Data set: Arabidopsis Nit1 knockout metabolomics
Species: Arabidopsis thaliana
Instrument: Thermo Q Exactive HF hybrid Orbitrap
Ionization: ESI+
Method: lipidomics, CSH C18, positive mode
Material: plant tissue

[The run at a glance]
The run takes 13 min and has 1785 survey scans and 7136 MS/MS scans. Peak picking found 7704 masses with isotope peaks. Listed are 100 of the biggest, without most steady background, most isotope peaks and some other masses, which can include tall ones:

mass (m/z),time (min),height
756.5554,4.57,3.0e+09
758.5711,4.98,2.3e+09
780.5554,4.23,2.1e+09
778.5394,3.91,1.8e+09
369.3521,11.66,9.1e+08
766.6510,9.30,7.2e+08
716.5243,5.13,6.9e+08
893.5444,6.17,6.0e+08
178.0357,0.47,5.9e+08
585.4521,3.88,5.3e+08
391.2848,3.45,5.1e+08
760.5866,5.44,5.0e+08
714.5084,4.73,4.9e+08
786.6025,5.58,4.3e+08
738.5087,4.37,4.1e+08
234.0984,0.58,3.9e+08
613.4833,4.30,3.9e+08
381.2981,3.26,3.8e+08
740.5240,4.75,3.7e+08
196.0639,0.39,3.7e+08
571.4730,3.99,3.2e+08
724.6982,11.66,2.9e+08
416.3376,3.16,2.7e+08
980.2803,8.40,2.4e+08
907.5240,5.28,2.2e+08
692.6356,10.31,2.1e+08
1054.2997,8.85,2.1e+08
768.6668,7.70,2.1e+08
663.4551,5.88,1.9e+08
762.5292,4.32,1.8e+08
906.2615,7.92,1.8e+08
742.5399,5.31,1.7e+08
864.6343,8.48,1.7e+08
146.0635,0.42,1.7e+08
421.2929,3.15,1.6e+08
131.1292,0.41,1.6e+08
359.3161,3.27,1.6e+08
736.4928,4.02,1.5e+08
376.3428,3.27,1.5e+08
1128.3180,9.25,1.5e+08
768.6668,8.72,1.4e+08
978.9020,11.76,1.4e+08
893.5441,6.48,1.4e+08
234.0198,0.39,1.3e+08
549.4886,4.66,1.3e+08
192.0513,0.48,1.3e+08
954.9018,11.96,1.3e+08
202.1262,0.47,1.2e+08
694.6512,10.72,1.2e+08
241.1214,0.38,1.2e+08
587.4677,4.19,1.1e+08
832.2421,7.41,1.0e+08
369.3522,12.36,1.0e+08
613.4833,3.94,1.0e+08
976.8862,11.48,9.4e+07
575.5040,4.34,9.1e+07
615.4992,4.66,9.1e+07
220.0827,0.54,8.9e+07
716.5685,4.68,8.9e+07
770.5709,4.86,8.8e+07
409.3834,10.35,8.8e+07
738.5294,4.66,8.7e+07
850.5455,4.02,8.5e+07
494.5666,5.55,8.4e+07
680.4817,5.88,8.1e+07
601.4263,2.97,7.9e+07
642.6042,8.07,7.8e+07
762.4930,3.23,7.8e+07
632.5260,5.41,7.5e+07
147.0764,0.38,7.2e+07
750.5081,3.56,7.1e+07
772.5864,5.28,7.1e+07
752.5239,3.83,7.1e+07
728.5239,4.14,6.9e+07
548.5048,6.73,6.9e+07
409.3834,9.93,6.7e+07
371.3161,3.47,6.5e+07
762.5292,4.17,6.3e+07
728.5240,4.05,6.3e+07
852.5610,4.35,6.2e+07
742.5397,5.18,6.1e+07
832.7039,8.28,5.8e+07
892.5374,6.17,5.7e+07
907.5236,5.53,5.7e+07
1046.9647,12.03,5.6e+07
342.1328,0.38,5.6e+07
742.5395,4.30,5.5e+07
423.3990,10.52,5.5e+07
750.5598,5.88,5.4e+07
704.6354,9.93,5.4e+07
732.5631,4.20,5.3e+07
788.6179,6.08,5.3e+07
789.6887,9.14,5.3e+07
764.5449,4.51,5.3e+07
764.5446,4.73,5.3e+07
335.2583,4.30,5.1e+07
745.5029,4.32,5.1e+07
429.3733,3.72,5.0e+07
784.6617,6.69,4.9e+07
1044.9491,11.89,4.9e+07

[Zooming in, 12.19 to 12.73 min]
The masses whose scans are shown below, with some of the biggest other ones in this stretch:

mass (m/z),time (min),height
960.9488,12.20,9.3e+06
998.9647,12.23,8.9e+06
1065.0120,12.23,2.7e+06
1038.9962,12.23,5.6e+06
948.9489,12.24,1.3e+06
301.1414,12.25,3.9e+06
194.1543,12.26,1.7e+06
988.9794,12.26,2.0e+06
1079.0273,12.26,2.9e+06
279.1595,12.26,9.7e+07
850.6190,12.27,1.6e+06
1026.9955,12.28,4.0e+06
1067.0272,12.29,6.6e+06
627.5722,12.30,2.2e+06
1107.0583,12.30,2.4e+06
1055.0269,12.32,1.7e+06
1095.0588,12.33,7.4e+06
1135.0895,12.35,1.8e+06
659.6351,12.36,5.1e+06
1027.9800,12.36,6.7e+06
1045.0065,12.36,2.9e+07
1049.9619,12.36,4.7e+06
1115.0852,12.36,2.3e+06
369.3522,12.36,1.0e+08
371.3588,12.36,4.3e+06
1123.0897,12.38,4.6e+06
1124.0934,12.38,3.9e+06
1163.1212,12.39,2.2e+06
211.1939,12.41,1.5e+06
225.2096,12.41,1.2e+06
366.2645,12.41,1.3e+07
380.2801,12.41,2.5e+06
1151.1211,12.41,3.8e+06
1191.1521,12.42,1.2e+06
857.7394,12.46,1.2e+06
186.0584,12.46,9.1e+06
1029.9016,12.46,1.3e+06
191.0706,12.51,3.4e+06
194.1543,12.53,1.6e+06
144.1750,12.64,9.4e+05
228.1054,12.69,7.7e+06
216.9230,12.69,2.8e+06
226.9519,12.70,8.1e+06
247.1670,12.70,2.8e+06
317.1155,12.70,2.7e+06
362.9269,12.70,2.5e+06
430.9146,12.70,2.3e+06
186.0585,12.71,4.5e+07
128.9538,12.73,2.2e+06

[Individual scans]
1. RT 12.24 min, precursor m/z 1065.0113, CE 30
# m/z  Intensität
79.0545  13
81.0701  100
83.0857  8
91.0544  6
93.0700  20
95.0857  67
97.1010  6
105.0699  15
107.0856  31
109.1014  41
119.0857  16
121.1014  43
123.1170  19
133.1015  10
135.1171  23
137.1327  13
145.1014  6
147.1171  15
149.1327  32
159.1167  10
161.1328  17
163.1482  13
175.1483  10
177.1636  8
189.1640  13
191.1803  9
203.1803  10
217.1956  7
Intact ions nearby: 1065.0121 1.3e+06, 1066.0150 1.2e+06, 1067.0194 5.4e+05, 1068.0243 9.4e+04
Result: Low-mass fragments fit 163.1482 C12H19+, 161.1328 C12H17+, 159.1167 C12H15+, 149.1327 C11H17+, 147.1171 C11H15+, 145.1014 C11H13+, 137.1327 C10H17+, 133.1015 C10H13+, 123.1170 C9H15+, 119.0857 C9H11+, 109.1014 C8H13+, 107.0856 C8H11+, 105.0699 C8H9+, 97.1010 C7H13+, 95.0857 C7H11+, 93.0700 C7H9+, 91.0544 C7H7+, 83.0857 C6H11+, 81.0701 C6H9+, 79.0545 C6H7+. Formula: undetermined. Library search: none.

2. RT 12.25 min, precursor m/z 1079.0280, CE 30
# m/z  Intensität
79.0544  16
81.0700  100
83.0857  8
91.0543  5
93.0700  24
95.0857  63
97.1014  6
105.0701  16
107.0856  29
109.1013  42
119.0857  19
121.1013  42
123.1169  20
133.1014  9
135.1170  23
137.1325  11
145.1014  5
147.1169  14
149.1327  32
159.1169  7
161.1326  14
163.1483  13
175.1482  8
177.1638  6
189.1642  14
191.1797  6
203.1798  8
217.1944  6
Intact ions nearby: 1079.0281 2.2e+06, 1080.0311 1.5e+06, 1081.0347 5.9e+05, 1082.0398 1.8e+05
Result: Low-mass fragments fit 163.1483 C12H19+, 161.1326 C12H17+, 159.1169 C12H15+, 149.1327 C11H17+, 147.1169 C11H15+, 137.1325 C10H17+, 133.1014 C10H13+, 123.1169 C9H15+, 119.0857 C9H11+, 109.1013 C8H13+, 107.0856 C8H11+, 105.0701 C8H9+, 97.1014 C7H13+, 95.0857 C7H11+, 93.0700 C7H9+, 91.0543 C7H7+, 83.0857 C6H11+, 81.0700 C6H9+, 79.0544 C6H7+. Formula: undetermined. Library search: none.

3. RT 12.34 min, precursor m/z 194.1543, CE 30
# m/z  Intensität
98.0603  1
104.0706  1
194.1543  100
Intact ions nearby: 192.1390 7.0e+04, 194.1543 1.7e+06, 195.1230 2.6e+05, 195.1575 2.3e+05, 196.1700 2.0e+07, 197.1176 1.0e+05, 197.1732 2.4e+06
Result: Best ion formula, uncertain: C12H20NO+. Estimated probability 0.78.
Assigned peaks: m/z 98.0603 C5H8NO+ | m/z 194.1543 precursor

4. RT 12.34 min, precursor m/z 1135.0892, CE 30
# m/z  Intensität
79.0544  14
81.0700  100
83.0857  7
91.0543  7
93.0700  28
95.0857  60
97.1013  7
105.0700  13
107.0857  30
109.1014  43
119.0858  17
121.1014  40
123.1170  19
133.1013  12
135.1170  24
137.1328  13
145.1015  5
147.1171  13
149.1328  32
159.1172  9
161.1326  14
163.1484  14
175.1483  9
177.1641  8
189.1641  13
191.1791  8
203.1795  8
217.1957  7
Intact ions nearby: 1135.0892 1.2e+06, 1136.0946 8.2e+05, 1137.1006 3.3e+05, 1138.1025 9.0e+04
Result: Low-mass fragments fit 163.1484 C12H19+, 161.1326 C12H17+, 159.1172 C12H15+, 149.1328 C11H17+, 147.1171 C11H15+, 137.1328 C10H17+, 133.1013 C10H13+, 123.1170 C9H15+, 119.0858 C9H11+, 109.1014 C8H13+, 107.0857 C8H11+, 105.0700 C8H9+, 97.1013 C7H13+, 95.0857 C7H11+, 93.0700 C7H9+, 91.0543 C7H7+, 83.0857 C6H11+, 81.0700 C6H9+, 79.0544 C6H7+. Formula: undetermined. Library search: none.

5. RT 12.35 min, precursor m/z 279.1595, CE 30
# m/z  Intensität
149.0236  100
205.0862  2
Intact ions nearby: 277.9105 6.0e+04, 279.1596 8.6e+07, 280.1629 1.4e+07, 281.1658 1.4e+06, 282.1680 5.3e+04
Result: [M+H]+ of C16H22O4; a weak lead is Dibutyl phthalate, CCCCOC(=O)c1ccccc1C(=O)OCCCC or something close to it. Estimated probability 0.61.
Assigned peaks: m/z 149.0236 C8H5O3+
Chance of each structure for C16H22O4 [M+H]+: Dibutyl phthalate, CCCCOC(=O)c1ccccc1C(=O)OCCCC, p=0.47 | Diisobutyl phthalate, CC(C)COC(=O)c1ccccc1C(=O)OCC(C)C, p=0.05 | Octyl hydrogen phthalate, CCCCCCCCOC(=O)c1ccccc1C(=O)O, p=0.05 | something else, p=0.43

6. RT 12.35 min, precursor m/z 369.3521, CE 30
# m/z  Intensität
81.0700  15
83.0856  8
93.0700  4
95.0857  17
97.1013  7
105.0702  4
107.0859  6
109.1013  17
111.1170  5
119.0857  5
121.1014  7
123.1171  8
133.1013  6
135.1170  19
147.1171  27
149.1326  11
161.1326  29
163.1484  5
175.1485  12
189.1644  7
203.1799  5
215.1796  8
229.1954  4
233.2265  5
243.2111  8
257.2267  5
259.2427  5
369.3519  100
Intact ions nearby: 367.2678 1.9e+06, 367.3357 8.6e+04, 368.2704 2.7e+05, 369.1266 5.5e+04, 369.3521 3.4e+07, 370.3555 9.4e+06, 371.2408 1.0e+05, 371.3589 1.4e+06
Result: Composition C27H45+; not identified further. Estimated probability 1.00. Likely class: Steroids and steroid derivatives.
Assigned peaks: m/z 81.0700 C6H9+ | m/z 83.0856 C6H11+ | m/z 93.0700 C7H9+ | m/z 95.0857 C7H11+ | m/z 97.1013 C7H13+ | m/z 105.0702 C8H9+ | m/z 107.0859 C8H11+ | m/z 109.1013 C8H13+ | m/z 111.1170 C8H15+ | m/z 119.0857 C9H11+ | m/z 123.1171 C9H15+ | m/z 133.1013 C10H13+ | m/z 147.1171 C11H15+ | m/z 149.1326 C11H17+ | m/z 161.1326 C12H17+ | m/z 163.1484 C12H19+ | m/z 175.1485 C13H19+ | m/z 189.1644 C14H21+ | m/z 203.1799 C15H23+ | m/z 215.1796 C16H23+ | m/z 229.1954 C17H25+ | m/z 233.2265 C17H29+ | m/z 243.2111 C18H27+ | m/z 257.2267 C19H29+ | m/z 259.2427 C19H31+ | m/z 369.3519 precursor

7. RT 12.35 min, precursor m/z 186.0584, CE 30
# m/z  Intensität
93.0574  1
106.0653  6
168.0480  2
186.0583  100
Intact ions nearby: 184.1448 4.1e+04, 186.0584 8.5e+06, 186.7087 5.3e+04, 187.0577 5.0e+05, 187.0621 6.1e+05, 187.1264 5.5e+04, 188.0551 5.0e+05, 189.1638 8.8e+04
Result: Best ion formula, uncertain: C8H12NO2S+. The call may need more than this one scan. Estimated probability 0.77.
Assigned peaks: m/z 93.0574 C6H7N+• | m/z 106.0653 C7H8N+ | m/z 168.0480 C8H10NOS+ | m/z 186.0583 precursor

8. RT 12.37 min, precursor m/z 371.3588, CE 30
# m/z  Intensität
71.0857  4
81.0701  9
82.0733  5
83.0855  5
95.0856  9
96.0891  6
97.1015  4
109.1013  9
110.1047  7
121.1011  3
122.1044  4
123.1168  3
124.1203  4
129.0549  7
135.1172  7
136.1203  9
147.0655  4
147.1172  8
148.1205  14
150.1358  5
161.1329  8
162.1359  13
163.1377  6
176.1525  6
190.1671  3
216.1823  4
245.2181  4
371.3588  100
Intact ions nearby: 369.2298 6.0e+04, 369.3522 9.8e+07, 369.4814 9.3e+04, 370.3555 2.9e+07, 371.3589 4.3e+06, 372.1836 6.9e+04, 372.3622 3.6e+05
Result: Best ion formula, uncertain: C27H45+. The selected precursor is its M+2 isotope peak.

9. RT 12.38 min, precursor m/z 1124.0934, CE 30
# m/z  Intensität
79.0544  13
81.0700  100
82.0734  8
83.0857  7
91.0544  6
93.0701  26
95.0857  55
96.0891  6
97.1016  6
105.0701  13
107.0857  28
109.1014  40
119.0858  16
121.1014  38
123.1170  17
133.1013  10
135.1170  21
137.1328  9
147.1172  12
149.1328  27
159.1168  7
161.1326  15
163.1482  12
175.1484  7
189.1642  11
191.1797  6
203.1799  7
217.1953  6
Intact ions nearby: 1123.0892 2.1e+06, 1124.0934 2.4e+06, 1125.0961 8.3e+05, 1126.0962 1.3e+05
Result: Low-mass fragments fit 163.1482 C12H19+, 161.1326 C12H17+, 159.1168 C12H15+, 149.1328 C11H17+, 147.1172 C11H15+, 137.1328 C10H17+, 133.1013 C10H13+, 123.1170 C9H15+, 119.0858 C9H11+, 109.1014 C8H13+, 107.0857 C8H11+, 105.0701 C8H9+, 97.1016 C7H13+, 95.0857 C7H11+, 93.0701 C7H9+, 91.0544 C7H7+, 83.0857 C6H11+, 81.0700 C6H9+, 79.0544 C6H7+. Formula: undetermined. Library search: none.

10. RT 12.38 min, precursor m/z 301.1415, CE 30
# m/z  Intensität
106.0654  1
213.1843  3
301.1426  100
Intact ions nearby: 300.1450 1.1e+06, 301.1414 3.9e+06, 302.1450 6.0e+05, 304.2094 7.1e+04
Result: Composition C16H22NaO4+; not identified further. This ion alone may not settle the call.

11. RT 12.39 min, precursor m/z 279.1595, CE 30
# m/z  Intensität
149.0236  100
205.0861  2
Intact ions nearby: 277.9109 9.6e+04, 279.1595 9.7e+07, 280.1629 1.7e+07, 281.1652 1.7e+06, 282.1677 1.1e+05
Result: [M+H]+ of C16H22O4; a weak lead is Dibutyl phthalate, CCCCOC(=O)c1ccccc1C(=O)OCCCC or something close to it. Estimated probability 0.61.
Assigned peaks: m/z 149.0236 C8H5O3+
Chance of each structure for C16H22O4 [M+H]+: Dibutyl phthalate, CCCCOC(=O)c1ccccc1C(=O)OCCCC, p=0.47 | Diisobutyl phthalate, CC(C)COC(=O)c1ccccc1C(=O)OCC(C)C, p=0.06 | Octyl hydrogen phthalate, CCCCCCCCOC(=O)c1ccccc1C(=O)O, p=0.05 | something else, p=0.42

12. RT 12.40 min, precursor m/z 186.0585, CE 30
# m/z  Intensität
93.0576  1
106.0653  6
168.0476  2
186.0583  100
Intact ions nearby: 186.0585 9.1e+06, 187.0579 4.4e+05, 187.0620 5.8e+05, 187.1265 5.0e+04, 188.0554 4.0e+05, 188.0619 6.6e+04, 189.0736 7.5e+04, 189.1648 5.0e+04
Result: Best ion formula, uncertain: C8H12NO2S+. The call may need more than this one scan. Estimated probability 0.81.
Assigned peaks: m/z 93.0576 C6H7N+• | m/z 106.0653 C7H8N+ | m/z 168.0476 C8H10NOS+ | m/z 186.0583 precursor

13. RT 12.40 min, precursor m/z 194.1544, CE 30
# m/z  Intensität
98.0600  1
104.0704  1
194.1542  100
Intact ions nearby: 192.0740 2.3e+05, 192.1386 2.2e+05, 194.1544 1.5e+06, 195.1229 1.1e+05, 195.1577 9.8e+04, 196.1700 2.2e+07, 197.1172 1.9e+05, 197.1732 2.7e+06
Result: Best ion formula, uncertain: C12H20NO+. Estimated probability 0.78.
Assigned peaks: m/z 98.0600 C5H8NO+ | m/z 194.1542 precursor

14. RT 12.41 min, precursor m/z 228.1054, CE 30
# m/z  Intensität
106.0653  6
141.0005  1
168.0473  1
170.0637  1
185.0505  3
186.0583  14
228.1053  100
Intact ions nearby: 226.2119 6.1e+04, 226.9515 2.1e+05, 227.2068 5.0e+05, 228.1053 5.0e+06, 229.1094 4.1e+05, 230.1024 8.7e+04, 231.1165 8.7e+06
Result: Precursor loses C3H6 to 186.0583. Candidate ion formulas, none certain: C11H18NO2S+, score 0.87. If right, neutral C11H17NO2S, [M+H]+. Assuming C11H18NO2S+: peaks explained: 186.0583 C8H12NO2S+, 170.0637 C8H12NOS+, 168.0473 C8H10NOS+, 141.0005 C6H5O2S+, 106.0653 C7H8N+. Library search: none.

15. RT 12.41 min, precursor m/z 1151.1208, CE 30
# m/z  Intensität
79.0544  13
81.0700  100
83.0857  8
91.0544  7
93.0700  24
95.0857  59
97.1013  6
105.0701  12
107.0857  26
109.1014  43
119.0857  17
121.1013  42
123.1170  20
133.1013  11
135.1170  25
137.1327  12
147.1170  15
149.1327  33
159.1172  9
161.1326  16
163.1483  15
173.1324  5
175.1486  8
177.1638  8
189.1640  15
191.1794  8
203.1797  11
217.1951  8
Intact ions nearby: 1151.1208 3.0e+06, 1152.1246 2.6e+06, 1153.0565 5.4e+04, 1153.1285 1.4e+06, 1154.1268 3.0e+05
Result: Low-mass fragments fit 173.1324 C13H17+, 163.1483 C12H19+, 161.1326 C12H17+, 159.1172 C12H15+, 149.1327 C11H17+, 147.1170 C11H15+, 137.1327 C10H17+, 133.1013 C10H13+, 123.1170 C9H15+, 119.0857 C9H11+, 109.1014 C8H13+, 107.0857 C8H11+, 105.0701 C8H9+, 97.1013 C7H13+, 95.0857 C7H11+, 93.0700 C7H9+, 91.0544 C7H7+, 83.0857 C6H11+, 81.0700 C6H9+, 79.0544 C6H7+. Formula: undetermined. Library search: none.

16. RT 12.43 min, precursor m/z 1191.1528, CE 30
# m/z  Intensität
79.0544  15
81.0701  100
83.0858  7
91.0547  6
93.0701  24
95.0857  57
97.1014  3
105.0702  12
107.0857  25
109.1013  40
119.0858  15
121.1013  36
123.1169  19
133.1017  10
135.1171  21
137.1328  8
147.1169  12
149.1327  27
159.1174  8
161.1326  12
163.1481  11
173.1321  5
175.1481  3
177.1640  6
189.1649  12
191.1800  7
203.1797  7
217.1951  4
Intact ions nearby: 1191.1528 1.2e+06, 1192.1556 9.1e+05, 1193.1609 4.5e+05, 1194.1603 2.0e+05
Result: Low-mass fragments fit 163.1481 C12H19+, 161.1326 C12H17+, 159.1174 C12H15+, 149.1327 C11H17+, 147.1169 C11H15+, 137.1328 C10H17+, 133.1017 C10H13+, 123.1169 C9H15+, 119.0858 C9H11+, 109.1013 C8H13+, 107.0857 C8H11+, 105.0702 C8H9+, 95.0857 C7H11+, 93.0701 C7H9+, 91.0547 C7H7+, 83.0858 C6H11+, 81.0701 C6H9+, 79.0544 C6H7+. Formula: undetermined. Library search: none.

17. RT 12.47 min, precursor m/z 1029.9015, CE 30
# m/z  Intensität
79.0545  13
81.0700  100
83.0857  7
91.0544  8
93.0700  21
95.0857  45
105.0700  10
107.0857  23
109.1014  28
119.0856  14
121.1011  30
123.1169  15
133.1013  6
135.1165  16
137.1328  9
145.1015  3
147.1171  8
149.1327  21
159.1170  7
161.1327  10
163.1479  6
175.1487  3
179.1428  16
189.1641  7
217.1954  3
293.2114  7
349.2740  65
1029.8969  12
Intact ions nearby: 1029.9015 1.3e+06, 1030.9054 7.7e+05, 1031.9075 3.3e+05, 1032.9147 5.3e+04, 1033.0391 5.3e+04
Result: Low-mass fragments fit 163.1479 C12H19+, 161.1327 C12H17+, 159.1170 C12H15+, 149.1327 C11H17+, 147.1171 C11H15+, 137.1328 C10H17+, 133.1013 C10H13+, 123.1169 C9H15+, 119.0856 C9H11+, 109.1014 C8H13+, 107.0857 C8H11+, 105.0700 C8H9+, 95.0857 C7H11+, 93.0700 C7H9+, 91.0544 C7H7+, 83.0857 C6H11+, 81.0700 C6H9+, 79.0545 C6H7+. Formula: undetermined. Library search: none.

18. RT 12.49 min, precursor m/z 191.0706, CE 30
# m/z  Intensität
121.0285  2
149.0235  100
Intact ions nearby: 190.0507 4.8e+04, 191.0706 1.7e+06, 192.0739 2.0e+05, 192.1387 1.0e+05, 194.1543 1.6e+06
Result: Composition C11H11O3+; not identified further. Estimated probability 0.99.
Assigned peaks: m/z 149.0235 C8H5O3+
Chance of each structure for C11H12O4 [M+H-H2O]+: 2-propoxycarbonylbenzoic acid, CCCOC(=O)c1ccccc1C(=O)O, p=0.40 | something else, p=0.60

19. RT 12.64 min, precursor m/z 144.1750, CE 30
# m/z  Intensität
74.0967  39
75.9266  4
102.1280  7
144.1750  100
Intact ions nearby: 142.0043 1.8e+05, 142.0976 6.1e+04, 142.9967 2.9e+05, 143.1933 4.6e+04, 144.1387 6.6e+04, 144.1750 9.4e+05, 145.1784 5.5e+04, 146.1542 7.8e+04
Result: C9H22N+; most likely C9H21N as [M+H]+. No structure assigned. Estimated probability 0.85.
Assigned peaks: m/z 74.0967 C4H12N+ | m/z 102.1280 C6H16N+ | m/z 144.1750 precursor
Chance of each structure for C9H21N [M+H]+: Tripropylamine, CCCN(CCC)CCC, p=0.26 | something else, p=0.74

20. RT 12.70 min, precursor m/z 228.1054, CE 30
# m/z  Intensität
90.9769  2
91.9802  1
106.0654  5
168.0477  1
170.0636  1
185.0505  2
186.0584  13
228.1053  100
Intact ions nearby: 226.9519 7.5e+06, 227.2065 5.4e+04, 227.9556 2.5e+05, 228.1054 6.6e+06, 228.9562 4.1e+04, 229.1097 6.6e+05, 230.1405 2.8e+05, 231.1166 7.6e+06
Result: C11H18NO2S+ fits the precursor's mass; [M+H]+ of C11H17NO2S. Structure not assigned.
Assigned peaks: m/z 91.9802 CH2NO2S+ | m/z 106.0654 C7H8N+ | m/z 168.0477 C8H10NOS+ | m/z 170.0636 C8H12NOS+ | m/z 185.0505 C8H11NO2S+• | m/z 186.0584 C8H12NO2S+ | m/z 228.1053 precursor

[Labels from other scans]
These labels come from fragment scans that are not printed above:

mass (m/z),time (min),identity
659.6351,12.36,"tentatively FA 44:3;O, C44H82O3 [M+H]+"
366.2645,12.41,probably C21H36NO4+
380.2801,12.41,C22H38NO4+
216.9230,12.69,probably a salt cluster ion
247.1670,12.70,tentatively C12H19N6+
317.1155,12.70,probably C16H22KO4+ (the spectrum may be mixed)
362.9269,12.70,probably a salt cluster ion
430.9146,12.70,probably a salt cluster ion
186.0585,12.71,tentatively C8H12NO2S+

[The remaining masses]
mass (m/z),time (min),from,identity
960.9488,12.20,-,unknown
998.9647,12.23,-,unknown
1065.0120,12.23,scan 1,unknown
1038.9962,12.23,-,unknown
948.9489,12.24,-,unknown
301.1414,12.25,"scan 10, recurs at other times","probably C16H22NaO4+ (perhaps background, or a peak's tail)"
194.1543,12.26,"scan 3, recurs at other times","tentatively C12H20NO+ (perhaps background, or a peak's tail)"
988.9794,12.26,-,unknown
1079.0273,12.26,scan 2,unknown
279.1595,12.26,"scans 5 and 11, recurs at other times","tentatively Dibutyl phthalate or an isomer, C16H22O4 [M+H]+, usually a lab contaminant (perhaps background, or a peak's tail)"
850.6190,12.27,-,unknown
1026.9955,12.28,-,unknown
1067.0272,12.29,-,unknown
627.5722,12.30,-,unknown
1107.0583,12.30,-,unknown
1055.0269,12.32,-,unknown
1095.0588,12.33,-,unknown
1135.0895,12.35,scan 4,unknown
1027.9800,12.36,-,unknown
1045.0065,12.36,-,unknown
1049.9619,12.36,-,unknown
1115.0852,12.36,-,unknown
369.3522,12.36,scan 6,C27H45+
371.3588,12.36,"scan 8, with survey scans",probably an isotope peak of 369.3522
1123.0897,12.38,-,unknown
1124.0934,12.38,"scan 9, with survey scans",probably an isotope peak of 1123.0897
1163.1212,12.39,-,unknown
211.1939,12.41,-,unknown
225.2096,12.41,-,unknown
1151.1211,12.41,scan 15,unknown
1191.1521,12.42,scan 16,unknown
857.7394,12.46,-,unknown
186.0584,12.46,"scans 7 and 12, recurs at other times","tentatively C8H12NO2S+ (perhaps background, or a peak's tail)"
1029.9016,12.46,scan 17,unknown
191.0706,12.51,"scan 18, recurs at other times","C11H11O3+ (perhaps background, or a peak's tail)"
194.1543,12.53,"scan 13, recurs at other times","tentatively C12H20NO+ (perhaps background, or a peak's tail)"
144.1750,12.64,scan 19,probably C9H21N [M+H]+
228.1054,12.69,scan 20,probably C11H17NO2S [M+H]+
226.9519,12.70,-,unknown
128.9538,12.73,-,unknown